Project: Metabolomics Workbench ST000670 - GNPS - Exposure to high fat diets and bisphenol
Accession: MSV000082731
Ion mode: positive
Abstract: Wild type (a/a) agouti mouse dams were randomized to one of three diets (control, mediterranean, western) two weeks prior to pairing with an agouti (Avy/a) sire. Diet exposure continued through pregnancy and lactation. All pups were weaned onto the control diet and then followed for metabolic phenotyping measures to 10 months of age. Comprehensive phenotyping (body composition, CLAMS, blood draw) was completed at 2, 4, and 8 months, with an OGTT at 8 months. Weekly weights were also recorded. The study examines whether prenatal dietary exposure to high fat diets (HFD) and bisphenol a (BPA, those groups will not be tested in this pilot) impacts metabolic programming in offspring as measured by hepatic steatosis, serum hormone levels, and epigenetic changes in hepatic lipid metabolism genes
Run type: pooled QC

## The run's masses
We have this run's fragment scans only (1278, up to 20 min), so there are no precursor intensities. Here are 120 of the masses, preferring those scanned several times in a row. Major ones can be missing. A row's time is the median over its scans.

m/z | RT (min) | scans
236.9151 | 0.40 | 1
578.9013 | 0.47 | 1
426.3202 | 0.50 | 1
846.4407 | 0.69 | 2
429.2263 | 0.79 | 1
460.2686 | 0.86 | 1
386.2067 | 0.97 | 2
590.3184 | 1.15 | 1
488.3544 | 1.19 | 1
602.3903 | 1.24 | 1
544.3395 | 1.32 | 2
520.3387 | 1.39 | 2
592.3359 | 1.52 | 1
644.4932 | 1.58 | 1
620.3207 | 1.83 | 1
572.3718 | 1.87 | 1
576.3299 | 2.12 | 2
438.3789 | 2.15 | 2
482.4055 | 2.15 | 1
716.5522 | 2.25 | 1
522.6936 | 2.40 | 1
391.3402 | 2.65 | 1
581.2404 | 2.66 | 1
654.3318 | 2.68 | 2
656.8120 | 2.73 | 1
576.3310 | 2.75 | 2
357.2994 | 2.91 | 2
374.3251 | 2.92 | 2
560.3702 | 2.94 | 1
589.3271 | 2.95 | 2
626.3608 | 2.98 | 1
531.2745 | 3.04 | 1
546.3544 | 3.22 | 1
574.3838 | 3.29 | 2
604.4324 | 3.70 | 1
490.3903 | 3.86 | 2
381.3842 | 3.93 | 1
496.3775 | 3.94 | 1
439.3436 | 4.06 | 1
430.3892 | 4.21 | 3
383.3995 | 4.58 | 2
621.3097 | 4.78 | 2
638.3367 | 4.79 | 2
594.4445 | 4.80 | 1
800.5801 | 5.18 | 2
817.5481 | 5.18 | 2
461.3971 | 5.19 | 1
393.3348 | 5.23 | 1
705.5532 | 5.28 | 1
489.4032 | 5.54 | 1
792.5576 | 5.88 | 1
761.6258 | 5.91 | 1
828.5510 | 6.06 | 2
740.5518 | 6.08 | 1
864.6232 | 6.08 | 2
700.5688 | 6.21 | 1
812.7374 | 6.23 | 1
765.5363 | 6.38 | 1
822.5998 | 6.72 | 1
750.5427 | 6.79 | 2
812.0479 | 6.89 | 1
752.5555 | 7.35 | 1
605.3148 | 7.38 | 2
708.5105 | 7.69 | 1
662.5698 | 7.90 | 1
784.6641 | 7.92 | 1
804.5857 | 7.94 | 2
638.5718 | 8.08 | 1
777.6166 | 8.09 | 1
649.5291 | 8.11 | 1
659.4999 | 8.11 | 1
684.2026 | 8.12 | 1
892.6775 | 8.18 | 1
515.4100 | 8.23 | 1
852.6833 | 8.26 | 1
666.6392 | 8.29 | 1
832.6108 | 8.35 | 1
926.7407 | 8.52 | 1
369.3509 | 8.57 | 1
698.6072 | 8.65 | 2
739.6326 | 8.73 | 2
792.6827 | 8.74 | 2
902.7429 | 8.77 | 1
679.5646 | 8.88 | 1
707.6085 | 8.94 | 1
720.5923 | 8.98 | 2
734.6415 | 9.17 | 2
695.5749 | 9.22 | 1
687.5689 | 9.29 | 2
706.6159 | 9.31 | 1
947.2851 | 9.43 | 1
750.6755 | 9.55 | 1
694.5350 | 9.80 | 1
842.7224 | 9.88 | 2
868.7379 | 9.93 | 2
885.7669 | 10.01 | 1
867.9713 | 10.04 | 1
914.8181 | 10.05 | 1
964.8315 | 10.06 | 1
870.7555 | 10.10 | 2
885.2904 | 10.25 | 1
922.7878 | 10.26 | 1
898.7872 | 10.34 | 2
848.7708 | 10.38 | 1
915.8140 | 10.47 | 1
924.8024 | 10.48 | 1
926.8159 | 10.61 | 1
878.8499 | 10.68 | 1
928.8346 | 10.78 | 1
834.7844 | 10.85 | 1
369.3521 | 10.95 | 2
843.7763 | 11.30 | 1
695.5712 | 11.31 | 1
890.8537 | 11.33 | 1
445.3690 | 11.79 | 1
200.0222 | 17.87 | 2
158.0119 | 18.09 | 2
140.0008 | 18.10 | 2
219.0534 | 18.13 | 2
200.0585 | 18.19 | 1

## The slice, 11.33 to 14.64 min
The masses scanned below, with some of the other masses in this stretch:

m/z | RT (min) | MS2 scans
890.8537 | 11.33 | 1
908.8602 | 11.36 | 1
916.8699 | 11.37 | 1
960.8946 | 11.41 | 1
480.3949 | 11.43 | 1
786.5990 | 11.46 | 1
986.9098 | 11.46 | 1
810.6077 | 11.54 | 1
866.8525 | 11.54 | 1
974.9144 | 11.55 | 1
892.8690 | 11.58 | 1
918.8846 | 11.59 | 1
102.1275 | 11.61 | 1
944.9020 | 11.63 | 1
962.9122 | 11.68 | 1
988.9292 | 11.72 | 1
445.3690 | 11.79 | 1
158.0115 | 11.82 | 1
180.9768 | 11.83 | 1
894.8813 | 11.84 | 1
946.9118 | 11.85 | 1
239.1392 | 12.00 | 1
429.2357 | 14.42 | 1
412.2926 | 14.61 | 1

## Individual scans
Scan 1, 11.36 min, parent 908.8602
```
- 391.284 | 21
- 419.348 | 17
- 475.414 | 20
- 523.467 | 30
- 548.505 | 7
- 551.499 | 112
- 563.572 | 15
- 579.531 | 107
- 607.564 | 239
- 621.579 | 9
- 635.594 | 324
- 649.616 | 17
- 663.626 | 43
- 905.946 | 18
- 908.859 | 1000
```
Level 3: TG 54:0 | C57H110O6 | [M+NH4]+.
Peak assignments:
- 391.284 C24H39O4+
- 419.348 C27H47O3+
- 475.414 C31H55O3+
- 523.467 C33H63O4+
- 551.499 C35H67O4+
- 563.572 C38H75O2+
- 579.531 C37H71O4+
- 607.564 C39H75O4+
- 635.594 C41H79O4+
- 649.616 C42H81O4+
- 663.626 C43H83O4+
- 908.859 C57H114NO6+ precursor

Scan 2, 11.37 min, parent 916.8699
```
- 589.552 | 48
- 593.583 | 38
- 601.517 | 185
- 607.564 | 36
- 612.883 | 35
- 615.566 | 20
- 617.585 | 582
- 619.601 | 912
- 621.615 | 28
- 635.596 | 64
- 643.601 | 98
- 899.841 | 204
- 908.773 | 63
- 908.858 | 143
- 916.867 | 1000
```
Best ion formula, uncertain: C59H114NO5+.
Peak assignments:
- 589.552 C39H73O3+
- 593.583 C39H77O3+
- 607.564 C39H75O4+
- 617.585 C41H77O3+
- 619.601 C41H79O3+
- 635.596 C41H79O4+
- 643.601 C43H79O3+
- 899.841 C59H111O5+ (NH3 lost)
- 916.867 C59H114NO5+ precursor

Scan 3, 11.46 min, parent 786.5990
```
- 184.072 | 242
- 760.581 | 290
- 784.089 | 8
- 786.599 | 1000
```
Best ion formula, uncertain: C44H85NO8P+. Likely class: Glycerophospholipids.
Peak assignments:
- 184.072 C5H15NO4P+
- 760.581 C42H83NO8P+ (C2H2 lost)
- 786.599 C44H85NO8P+ precursor

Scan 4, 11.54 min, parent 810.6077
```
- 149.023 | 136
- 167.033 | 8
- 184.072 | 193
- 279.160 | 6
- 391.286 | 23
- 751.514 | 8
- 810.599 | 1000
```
Tentatively the lipid PC 38:4 (C46H84NO8P, [M+H]+). This scan alone may not settle the call.
Peak assignments:
- 149.023 C8H5O3+
- 167.033 C8H7O4+
- 184.072 C5H15NO4P+
- 391.286 C24H39O4+
- 810.599 C46H85NO8P+ precursor

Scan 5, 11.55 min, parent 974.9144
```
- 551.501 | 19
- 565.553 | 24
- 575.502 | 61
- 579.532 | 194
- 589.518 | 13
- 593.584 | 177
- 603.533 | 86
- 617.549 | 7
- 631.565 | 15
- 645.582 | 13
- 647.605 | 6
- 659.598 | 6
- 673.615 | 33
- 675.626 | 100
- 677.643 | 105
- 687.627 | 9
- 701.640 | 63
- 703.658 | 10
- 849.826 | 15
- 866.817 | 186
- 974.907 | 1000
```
Ion formula C62H120NO6+; adduct and structure open.
Peak assignments:
- 551.501 C35H67O4+
- 565.553 C37H73O3+
- 575.502 C37H67O4+
- 579.532 C37H71O4+
- 589.518 C38H69O4+
- 593.584 C39H77O3+
- 603.533 C39H71O4+
- 631.565 C41H75O4+
- 645.582 C42H77O4+
- 673.615 C44H81O4+
- 675.626 C44H83O4+
- 677.643 C44H85O4+
- 687.627 C45H83O4+
- 701.640 C46H85O4+
- 703.658 C46H87O4+
- 849.826 C55H109O5+ (C7H11NO lost)
- 866.817 C54H108NO6+ (C8H12 lost)
- 974.907 C62H120NO6+ precursor

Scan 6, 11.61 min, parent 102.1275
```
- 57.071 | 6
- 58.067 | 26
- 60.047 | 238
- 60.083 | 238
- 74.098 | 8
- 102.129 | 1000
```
Best ion formula, uncertain: C6H16N+.

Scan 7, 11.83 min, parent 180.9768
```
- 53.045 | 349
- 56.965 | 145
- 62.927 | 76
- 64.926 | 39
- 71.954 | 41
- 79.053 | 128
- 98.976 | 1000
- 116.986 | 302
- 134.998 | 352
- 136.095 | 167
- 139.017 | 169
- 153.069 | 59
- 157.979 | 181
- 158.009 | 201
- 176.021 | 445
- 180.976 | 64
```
Reads as calcium adduct ion (CaC4H6O4Na+).

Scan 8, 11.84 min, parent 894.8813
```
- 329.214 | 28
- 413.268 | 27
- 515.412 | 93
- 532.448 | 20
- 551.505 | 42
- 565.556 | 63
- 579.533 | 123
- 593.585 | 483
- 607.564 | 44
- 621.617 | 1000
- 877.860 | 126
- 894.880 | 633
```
Best ion formula, uncertain: C57H116NO5+.
Peak assignments:
- 565.556 C37H73O3+
- 593.585 C39H77O3+
- 621.617 C41H81O3+
- 877.860 C57H113O5+ (NH3 lost)
- 894.880 C57H116NO5+ precursor

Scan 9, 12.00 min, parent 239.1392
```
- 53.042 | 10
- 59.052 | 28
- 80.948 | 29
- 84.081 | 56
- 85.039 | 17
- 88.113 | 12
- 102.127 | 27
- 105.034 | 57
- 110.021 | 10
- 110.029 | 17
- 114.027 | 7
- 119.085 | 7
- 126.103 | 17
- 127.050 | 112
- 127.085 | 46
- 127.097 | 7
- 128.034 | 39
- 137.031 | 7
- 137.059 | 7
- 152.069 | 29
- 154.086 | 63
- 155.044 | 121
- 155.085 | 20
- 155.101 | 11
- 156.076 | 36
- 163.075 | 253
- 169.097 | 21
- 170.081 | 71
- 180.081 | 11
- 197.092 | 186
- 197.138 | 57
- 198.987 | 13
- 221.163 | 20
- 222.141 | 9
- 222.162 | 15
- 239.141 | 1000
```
Losses from the precursor: C3H6 to 197.092. Small ions: 128.034 C5H6NO3+, 102.127 C6H16N+, 85.039 C3H5N2O+, 84.081 C5H10N+. Often a marker: 84.081 (lysine or pipecolate immonium); isomers are possible. Tentative formulas, best first: C12H19N2O3+ 0.26.

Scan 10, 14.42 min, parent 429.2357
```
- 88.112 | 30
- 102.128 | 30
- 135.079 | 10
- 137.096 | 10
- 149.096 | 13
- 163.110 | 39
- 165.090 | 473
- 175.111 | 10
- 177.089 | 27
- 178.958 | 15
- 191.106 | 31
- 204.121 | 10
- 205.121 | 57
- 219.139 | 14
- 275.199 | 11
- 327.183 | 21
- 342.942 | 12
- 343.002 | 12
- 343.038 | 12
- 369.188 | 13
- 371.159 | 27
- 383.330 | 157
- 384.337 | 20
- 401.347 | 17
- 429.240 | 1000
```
Small ions: 102.128 C6H16N+, 88.112 C5H14N+.

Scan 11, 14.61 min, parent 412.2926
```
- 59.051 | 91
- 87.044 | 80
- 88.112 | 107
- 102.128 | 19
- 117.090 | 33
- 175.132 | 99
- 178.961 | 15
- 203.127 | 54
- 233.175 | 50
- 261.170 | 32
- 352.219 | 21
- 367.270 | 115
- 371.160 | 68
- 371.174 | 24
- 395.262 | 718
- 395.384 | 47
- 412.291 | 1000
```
Best ion formula, uncertain: C19H42NO8+.
Peak assignments:
- 87.044 C4H7O2+
- 117.090 C6H13O2+
- 175.132 C9H19O3+
- 203.127 C10H19O4+
- 233.175 C12H25O4+ (C7H17NO4 lost)
- 367.270 C18H39O7+ (CH3NO lost)
- 395.262 C19H39O8+ (NH3 lost)
- 412.291 C19H42NO8+ precursor
Possible structures for C19H38O8 [M+NH4]+ (probability):
- CC(O)COC(C)COC(C)COC(C)COC(C)COC(C)COC=O (in silico) 0.12
- none of these 0.88

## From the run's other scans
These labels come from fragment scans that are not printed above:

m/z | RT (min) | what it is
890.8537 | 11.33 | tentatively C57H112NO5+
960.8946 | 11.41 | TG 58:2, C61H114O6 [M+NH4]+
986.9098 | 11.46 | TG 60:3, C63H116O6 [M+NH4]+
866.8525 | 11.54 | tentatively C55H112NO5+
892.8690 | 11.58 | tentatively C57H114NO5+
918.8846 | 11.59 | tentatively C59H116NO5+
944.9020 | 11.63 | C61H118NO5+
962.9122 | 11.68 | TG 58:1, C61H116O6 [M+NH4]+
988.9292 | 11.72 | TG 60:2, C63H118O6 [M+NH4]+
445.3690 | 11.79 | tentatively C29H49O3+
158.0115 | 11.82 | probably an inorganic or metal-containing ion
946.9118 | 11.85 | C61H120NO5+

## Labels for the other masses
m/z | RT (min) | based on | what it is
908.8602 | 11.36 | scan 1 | TG 54:0, C57H110O6 [M+NH4]+
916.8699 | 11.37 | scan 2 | tentatively C59H114NO5+
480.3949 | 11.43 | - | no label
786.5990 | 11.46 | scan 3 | tentatively C44H85NO8P+
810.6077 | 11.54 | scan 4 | tentatively PC 38:4, C46H84NO8P [M+H]+
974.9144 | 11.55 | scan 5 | C62H120NO6+
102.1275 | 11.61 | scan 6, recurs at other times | tentatively C6H16N+ (perhaps background, or a peak's tail)
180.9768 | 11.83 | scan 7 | probably a calcium adduct ion
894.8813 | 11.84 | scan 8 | tentatively C57H116NO5+
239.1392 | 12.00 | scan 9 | no label
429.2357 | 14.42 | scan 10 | no label
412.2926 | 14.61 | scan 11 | tentatively C19H42NO8+